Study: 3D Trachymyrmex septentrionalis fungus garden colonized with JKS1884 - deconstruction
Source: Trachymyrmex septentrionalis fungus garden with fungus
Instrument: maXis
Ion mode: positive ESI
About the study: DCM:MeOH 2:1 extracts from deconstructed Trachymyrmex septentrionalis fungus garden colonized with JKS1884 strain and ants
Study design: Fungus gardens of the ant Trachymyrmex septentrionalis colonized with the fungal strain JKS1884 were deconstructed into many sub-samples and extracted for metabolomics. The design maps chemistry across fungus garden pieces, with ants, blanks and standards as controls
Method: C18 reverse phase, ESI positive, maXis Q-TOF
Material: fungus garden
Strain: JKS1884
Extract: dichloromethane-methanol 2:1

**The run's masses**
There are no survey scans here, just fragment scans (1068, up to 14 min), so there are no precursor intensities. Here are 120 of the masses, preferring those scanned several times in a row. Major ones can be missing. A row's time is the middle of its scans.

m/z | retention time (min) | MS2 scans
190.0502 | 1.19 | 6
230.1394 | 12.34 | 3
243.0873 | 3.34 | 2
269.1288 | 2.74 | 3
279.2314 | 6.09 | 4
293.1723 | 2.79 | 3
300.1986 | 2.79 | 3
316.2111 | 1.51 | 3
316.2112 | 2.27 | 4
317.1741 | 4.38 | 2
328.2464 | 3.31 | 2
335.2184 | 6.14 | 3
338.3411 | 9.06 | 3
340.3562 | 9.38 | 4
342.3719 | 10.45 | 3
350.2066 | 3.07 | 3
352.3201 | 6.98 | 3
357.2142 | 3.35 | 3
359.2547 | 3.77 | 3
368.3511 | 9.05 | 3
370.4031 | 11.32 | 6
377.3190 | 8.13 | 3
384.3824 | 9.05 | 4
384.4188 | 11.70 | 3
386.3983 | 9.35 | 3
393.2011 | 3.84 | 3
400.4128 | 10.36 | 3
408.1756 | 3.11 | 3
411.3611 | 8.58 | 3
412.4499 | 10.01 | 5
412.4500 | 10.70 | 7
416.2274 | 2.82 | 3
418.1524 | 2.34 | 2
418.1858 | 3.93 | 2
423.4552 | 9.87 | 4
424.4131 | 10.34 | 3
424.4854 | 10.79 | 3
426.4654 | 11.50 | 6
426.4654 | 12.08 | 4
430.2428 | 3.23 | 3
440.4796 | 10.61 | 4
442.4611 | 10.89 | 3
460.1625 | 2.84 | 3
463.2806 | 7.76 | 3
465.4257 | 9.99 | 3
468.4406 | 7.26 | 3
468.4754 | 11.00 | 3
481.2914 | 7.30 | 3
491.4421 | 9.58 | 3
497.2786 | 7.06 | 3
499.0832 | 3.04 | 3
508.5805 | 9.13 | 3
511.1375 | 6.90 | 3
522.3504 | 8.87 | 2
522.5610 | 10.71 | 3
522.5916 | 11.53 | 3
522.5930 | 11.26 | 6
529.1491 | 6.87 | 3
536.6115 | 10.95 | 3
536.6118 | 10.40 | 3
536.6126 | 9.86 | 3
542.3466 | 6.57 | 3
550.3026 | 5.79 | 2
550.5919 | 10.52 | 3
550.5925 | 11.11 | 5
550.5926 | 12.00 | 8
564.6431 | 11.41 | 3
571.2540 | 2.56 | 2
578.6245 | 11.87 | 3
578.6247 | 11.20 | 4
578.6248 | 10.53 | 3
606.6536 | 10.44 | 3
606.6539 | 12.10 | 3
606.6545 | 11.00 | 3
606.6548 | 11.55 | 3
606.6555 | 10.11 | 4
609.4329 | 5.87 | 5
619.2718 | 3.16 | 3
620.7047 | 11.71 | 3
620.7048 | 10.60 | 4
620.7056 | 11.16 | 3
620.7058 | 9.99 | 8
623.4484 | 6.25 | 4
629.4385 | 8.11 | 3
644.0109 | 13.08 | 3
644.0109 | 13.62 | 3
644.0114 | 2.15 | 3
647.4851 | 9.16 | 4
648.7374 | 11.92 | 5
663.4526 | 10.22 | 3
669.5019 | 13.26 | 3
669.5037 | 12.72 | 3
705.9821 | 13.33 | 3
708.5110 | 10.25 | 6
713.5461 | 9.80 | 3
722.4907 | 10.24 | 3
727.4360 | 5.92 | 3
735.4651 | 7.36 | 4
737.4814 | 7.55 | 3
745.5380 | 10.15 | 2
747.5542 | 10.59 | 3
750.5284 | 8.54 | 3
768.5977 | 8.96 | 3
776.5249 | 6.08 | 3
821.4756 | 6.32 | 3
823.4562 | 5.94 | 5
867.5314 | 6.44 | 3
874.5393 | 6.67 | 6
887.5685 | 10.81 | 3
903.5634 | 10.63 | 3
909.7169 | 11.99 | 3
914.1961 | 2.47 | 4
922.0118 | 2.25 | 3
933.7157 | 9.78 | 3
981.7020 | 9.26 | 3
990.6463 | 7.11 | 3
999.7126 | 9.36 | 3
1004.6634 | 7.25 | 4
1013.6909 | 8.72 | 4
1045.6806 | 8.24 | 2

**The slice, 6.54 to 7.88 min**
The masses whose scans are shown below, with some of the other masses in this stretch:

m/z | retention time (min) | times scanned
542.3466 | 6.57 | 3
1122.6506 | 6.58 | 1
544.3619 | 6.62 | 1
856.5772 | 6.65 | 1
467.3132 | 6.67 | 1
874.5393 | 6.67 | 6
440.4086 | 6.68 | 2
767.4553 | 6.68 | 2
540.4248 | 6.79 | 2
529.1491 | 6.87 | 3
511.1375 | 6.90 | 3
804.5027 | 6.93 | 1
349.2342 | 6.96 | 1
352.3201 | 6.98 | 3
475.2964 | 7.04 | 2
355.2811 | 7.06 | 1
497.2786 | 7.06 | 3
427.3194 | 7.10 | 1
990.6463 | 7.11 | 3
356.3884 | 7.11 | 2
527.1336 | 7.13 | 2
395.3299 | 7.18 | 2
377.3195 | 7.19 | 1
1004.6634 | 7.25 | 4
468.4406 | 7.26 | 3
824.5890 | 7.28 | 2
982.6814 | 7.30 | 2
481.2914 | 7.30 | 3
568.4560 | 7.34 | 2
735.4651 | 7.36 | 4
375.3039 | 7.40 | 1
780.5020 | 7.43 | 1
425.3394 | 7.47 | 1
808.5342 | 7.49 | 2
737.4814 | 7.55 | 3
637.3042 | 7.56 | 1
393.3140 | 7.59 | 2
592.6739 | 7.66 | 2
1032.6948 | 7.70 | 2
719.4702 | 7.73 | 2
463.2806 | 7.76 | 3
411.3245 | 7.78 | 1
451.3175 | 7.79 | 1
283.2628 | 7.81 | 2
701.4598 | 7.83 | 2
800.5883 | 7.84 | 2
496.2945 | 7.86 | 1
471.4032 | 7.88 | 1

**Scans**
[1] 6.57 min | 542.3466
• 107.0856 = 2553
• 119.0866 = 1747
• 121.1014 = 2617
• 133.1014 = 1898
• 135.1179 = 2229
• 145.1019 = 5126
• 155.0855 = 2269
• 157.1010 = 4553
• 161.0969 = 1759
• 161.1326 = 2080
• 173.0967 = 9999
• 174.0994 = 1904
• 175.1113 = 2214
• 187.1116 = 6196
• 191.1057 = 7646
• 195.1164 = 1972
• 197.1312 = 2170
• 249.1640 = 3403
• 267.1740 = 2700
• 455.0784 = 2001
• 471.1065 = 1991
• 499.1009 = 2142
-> Small ions: 161.1326 C12H17+, 157.1010 C12H13+, 155.0855 C12H11+, 145.1019 C11H13+, 135.1179 C10H15+, 133.1014 C10H13+, 121.1014 C9H13+, 119.0866 C9H11+, 107.0856 C8H11+. No formula scored well. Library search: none.

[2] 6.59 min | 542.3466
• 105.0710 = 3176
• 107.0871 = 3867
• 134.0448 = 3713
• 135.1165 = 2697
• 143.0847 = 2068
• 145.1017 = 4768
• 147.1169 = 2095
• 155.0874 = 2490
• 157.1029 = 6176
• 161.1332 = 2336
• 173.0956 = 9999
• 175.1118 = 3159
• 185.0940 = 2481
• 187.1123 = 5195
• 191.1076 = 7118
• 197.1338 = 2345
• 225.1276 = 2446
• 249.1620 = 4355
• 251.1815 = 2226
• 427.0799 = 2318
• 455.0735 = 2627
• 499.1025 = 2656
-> Small ions: 161.1332 C12H17+, 147.1169 C11H15+, 145.1017 C11H13+, 135.1165 C10H15+. No formula scored well. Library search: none.

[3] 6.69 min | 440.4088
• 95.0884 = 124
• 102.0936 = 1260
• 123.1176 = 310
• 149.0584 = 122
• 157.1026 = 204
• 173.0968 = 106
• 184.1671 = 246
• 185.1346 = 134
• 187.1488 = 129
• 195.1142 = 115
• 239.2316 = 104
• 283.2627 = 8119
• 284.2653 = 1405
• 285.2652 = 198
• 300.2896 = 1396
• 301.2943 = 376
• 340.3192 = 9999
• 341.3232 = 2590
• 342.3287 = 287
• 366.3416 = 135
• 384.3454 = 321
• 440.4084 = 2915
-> Ion formula C27H54NO3+; adduct and structure open. A better scan would help confirm this.

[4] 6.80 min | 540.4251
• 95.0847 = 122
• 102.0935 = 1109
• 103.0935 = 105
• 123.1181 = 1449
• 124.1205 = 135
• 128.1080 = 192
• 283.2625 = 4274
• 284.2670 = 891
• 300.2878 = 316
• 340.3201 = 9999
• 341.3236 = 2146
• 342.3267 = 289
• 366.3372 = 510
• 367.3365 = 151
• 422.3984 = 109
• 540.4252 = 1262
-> C31H58NO6+; most likely C31H57NO6 as [M+H]+. No structure assigned. Likely class: Fatty Acyls.
Chance of each structure for C31H57NO6 [M+H]+: 0.23 CCCCCCCCCCCCCCCC(=O)OCCN1C(C)(C)CC(OC(=O)CCC(=O)O)CC1(C)C (in silico); 0.77 none of these
Peaks: 540.4252 C31H58NO6+ (precursor); 366.3372 C23H44NO2+; 340.3201 C21H42NO2+; 283.2625 C18H35O2+

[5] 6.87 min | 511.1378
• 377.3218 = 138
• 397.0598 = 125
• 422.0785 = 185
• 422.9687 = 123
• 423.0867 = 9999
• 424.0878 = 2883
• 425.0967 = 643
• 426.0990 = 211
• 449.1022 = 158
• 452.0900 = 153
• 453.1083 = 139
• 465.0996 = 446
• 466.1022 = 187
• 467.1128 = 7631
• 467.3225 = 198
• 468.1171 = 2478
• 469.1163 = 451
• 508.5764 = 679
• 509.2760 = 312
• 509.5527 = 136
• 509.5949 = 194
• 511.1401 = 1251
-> Ranked ion formulas (unconfirmed): C22H27N2O10S+, score 0.16. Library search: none.

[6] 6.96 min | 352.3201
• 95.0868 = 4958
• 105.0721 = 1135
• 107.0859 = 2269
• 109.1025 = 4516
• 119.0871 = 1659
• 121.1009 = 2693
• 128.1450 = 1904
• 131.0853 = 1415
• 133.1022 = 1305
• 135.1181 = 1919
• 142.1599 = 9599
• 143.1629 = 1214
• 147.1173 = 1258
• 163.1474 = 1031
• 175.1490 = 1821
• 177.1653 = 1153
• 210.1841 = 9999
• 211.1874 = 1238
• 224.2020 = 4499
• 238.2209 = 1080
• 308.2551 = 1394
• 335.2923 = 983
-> Best ion formula, uncertain: C22H42NO2+. A better scan would help confirm this.

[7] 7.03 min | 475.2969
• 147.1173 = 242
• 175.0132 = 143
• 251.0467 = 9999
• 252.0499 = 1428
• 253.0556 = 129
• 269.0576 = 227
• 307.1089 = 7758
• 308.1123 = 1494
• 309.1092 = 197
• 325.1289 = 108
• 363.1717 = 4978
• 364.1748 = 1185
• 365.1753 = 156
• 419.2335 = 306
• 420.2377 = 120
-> C28H44O4P+; most likely C28H43O4P as [M+H]+. No structure assigned. Likely class: Organic phosphoric acids and derivatives.
Peaks: 363.1717 C20H28O4P+; 307.1089 C16H20O4P+; 251.0467 C12H12O4P+

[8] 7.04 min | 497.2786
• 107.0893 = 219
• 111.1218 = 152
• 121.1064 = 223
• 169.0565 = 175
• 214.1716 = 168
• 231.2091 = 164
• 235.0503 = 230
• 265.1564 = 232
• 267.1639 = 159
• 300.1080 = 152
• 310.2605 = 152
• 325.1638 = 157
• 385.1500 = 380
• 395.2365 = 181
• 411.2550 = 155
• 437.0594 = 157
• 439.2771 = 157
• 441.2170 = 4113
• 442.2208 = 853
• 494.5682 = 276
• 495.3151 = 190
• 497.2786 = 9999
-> Comes out with scan 7, and the two masses fit one molecule, C28H43O4P, as [M+H]+ there and [M+Na]+ here. That would make the ion C28H43NaO4P+.
Peaks: 497.2786 C28H43NaO4P+ (precursor); 441.2170 C24H35NaO4P+; 235.0503 C10H13NaO3P+

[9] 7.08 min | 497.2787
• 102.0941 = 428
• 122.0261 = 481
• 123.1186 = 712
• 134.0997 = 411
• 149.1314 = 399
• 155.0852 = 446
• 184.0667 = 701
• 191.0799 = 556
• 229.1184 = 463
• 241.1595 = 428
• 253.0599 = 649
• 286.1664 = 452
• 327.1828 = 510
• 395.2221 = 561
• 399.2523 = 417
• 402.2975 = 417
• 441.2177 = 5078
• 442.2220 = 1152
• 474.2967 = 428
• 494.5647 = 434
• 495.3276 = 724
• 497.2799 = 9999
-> Comes out with scan 7, and together they fit one molecule, C28H43O4P, as [M+H]+ there and [M+Na]+ here. The ion is then C28H43NaO4P+.
Peaks: 497.2799 C28H43NaO4P+ (precursor); 441.2177 C24H35NaO4P+; 253.0599 C10H15NaO4P+; 241.1595 C17H21O+; 155.0852 C12H11+

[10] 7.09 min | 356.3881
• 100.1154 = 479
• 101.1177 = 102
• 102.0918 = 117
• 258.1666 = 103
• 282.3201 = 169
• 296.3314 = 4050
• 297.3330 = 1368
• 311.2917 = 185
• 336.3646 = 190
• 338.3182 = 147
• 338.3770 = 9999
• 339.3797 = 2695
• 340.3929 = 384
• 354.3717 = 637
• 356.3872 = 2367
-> C23H50NO+; most likely C23H49NO as [M+H]+. No structure assigned.
Peaks: 356.3872 C23H50NO+ (precursor); 338.3770 C23H48N+; 296.3314 C20H42N+

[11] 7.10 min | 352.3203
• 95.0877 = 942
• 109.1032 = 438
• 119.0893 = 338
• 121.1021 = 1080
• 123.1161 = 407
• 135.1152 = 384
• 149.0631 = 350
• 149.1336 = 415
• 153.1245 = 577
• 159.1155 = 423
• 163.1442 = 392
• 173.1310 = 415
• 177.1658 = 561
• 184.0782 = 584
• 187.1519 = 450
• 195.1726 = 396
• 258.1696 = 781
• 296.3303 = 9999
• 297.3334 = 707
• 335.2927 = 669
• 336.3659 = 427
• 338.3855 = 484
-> Ion formula C22H42NO2+; adduct and structure open.
Peaks: 296.3303 C20H42N+; 149.1336 C11H17+; 123.1161 C9H15+; 121.1021 C9H13+

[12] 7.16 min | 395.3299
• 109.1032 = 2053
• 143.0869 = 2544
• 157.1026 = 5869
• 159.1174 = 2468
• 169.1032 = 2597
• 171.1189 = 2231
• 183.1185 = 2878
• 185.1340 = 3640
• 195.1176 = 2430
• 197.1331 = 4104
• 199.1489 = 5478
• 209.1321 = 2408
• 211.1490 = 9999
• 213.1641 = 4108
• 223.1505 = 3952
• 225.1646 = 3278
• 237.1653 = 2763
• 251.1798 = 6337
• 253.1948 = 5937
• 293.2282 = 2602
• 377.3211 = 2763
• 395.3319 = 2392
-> Ion formula C28H43O+; adduct and structure open. Likely class: Steroids and steroid derivatives.
Peaks: 395.3319 C28H43O+ (precursor); 377.3211 C28H41+; 293.2282 C22H29+; 253.1948 C19H25+; 251.1798 C19H23+; 237.1653 C18H21+; 225.1646 C17H21+; 213.1641 C16H21+; 211.1490 C16H19+; 209.1321 C16H17+; 199.1489 C15H19+; 197.1331 C15H17+; 195.1176 C15H15+; 159.1174 C12H15+

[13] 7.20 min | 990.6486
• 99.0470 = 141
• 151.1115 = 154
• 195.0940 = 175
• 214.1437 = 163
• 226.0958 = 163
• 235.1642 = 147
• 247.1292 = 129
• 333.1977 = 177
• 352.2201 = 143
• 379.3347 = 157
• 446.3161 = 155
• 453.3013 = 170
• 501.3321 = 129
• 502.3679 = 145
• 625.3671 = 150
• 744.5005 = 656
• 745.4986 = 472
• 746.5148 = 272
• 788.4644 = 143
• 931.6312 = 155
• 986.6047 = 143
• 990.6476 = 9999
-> No formula scored well. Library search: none.

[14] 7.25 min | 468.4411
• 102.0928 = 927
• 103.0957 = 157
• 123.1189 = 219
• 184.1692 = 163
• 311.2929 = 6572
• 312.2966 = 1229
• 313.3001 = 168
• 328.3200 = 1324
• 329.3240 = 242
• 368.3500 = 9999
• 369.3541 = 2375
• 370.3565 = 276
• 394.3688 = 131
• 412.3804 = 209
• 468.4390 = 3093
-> Best ion formula, uncertain: C29H58NO3+. The call may need more than this one scan.

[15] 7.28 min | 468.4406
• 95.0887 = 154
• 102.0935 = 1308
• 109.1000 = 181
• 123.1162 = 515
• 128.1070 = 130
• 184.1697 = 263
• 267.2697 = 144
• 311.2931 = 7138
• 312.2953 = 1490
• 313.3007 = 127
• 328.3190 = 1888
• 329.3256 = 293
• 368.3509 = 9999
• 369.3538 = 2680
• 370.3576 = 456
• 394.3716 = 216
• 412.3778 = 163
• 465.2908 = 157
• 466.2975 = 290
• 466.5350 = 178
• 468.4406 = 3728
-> Best ion formula, uncertain: C29H58NO3+. The call may need more than this one scan.

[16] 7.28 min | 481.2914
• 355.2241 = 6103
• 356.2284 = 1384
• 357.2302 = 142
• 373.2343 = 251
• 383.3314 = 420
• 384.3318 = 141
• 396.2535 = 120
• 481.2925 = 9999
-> C28H42NaO5+; most likely C28H42O5 as [M+Na]+. No structure assigned. Likely class: Prenol lipids.
Peaks: 481.2925 C28H42NaO5+ (precursor); 373.2343 C21H34NaO4+; 355.2241 C21H32NaO3+

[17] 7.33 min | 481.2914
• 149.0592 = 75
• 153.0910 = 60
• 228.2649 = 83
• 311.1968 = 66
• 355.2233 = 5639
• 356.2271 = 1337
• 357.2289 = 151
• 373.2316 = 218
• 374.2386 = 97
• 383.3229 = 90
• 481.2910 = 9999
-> C28H42NaO5+; most likely C28H42O5 as [M+Na]+. No structure assigned.
Peaks: 481.2910 C28H42NaO5+ (precursor); 355.2233 C21H32NaO3+

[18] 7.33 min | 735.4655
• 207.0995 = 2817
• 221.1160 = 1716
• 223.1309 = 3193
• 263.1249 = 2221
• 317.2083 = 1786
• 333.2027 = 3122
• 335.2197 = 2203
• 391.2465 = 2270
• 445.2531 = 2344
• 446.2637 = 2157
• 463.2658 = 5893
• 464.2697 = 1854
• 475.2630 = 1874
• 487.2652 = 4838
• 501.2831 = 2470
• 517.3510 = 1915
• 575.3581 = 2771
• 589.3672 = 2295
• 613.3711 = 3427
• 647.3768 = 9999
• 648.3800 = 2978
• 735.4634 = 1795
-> Best ion formula, uncertain: C39H68NaO11+.
Peaks: 735.4634 C39H68NaO11+ (precursor); 647.3768 C34H56NaO10+; 575.3581 C31H52NaO8+; 501.2831 C27H42NaO7+; 487.2652 C26H40NaO7+; 463.2658 C24H40NaO7+; 446.2637 C24H39NaO6+•; 335.2197 C18H32NaO4+; 333.2027 C18H30NaO4+; 317.2083 C18H30NaO3+; 263.1249 C13H20NaO4+; 223.1309 C11H20NaO3+; 221.1160 C11H18NaO3+; 207.0995 C10H16NaO3+

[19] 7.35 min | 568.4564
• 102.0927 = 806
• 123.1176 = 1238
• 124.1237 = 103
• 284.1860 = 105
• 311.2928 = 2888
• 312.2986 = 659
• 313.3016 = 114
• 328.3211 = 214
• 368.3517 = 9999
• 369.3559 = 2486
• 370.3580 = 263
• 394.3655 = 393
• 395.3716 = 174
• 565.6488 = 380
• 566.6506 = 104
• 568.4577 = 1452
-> C33H62NO6+; most likely C33H61NO6 as [M+H]+. No structure assigned. A better scan would help confirm this.
Chance of each structure for C33H61NO6 [M+H]+: 0.18 CCCCCCCCCCCCCCCCCC(=O)OCCN1C(C)(C)CC(OC(=O)CCC(=O)O)CC1(C)C (in silico); 0.82 none of these
Peaks: 568.4577 C33H62NO6+ (precursor); 368.3517 C23H46NO2+; 123.1176 C9H15+

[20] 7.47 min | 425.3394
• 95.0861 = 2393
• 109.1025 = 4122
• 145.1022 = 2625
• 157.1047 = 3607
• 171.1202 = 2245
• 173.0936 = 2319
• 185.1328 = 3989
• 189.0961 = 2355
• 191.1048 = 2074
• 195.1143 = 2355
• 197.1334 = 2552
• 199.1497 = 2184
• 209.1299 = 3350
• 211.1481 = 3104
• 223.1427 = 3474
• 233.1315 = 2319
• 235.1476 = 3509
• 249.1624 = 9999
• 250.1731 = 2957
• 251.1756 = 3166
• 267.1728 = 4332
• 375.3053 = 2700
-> Best ion formula, uncertain: C29H45O2+. Much of the strong signal is not assigned to this ion.

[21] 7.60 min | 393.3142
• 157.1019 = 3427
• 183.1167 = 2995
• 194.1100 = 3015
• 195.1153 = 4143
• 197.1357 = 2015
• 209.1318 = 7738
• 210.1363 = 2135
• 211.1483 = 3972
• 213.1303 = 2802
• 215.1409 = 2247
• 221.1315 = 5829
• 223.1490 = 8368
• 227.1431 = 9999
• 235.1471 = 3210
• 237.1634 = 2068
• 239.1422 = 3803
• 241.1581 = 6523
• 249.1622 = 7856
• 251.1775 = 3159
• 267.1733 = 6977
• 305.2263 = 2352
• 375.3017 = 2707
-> Best ion formula, uncertain: C28H41O+.
Peaks: 305.2263 C23H29+; 267.1733 C19H23O+; 241.1581 C17H21O+; 239.1422 C17H19O+; 237.1634 C18H21+; 227.1431 C16H19O+; 223.1490 C17H19+; 211.1483 C16H19+; 209.1318 C16H17+; 194.1100 C15H14+•; 183.1167 C14H15+; 157.1019 C12H13+

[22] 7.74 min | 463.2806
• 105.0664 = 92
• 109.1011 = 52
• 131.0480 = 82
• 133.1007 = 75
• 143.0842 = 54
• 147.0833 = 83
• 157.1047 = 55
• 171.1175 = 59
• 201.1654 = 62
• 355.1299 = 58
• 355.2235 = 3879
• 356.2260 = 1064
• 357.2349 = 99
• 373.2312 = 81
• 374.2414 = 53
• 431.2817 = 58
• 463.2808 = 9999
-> C28H40NaO4+; most likely C28H40O4 as [M+Na]+. No structure assigned.
Chance of each structure for C28H40O4 [M+Na]+: 0.48 Jiangxienone, CC(C)C(C)C=CC(C)C1CCC2C(=CC(=O)OC3(C)CCC=CC3=O)C(=O)CCC21C; 0.52 none of these
Peaks: 463.2808 C28H40NaO4+ (precursor); 355.2235 C21H32NaO3+

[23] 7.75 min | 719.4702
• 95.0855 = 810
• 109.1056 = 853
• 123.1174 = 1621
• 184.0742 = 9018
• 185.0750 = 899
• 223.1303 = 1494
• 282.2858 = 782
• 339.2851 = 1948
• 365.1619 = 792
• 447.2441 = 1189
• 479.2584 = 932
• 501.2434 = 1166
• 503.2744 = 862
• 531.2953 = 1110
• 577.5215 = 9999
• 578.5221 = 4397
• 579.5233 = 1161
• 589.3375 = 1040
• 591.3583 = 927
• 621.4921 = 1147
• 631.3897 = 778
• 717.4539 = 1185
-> Small ions: 123.1174 C9H15+, 95.0855 C7H11+. No formula scored well. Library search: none.

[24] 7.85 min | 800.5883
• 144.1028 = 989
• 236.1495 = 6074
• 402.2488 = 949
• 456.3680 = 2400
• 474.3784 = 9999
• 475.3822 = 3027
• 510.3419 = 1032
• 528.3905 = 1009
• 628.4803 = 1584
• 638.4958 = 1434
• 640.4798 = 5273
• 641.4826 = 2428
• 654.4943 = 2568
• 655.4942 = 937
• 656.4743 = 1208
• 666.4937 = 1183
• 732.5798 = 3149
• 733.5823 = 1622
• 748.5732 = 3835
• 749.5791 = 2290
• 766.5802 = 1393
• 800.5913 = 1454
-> Small ions: 144.1028 C7H14NO2+. No formula scored well. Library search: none.

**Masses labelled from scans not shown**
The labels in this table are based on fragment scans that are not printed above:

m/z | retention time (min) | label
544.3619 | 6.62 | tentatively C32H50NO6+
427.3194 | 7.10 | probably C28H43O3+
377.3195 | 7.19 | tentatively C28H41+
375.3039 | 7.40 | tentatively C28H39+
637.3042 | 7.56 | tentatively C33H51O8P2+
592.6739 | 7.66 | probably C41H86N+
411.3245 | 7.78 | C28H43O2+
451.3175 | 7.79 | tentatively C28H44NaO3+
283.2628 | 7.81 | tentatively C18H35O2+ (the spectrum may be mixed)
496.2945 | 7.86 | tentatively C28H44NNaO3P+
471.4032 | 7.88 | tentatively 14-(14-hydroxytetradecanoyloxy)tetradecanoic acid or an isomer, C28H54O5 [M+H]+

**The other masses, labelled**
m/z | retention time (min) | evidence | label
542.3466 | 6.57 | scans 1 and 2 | unknown
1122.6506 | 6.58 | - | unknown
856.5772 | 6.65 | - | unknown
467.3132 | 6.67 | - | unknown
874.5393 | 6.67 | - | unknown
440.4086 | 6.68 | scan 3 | probably C27H54NO3+
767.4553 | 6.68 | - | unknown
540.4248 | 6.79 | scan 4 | probably C31H57NO6 [M+H]+
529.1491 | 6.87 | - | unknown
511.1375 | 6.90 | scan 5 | unknown
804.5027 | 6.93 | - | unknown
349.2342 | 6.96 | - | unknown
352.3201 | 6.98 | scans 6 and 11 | tentatively C22H42NO2+
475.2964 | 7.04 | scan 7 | probably C28H43O4P [M+H]+
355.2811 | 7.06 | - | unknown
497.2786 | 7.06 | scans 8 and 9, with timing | probably [M+Na]+ of the molecule that gives 475.2964 (C28H43O4P)
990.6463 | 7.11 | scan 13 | unknown
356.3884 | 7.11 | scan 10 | probably C23H49NO [M+H]+
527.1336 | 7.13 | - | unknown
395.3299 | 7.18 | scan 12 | C28H43O+
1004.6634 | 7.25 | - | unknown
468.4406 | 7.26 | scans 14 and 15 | tentatively C29H58NO3+
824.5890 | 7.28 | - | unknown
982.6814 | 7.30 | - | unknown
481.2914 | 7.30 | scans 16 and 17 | probably C28H42O5 [M+Na]+
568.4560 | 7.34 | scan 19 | probably C33H61NO6 [M+H]+
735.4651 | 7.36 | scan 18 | tentatively C39H68NaO11+
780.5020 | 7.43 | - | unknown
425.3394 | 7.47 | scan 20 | tentatively C29H45O2+ (the spectrum may be mixed)
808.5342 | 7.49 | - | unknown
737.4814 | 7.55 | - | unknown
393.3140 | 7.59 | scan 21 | tentatively C28H41O+
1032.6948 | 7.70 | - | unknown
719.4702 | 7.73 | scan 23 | unknown
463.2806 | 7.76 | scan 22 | probably C28H40O4 [M+Na]+
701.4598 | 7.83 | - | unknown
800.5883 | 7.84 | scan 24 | unknown

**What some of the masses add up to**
- At 7.04 min, 2 masses probably come from one molecule, C28H43O4P: 475.2964 [M+H]+ and 497.2786 [M+Na]+.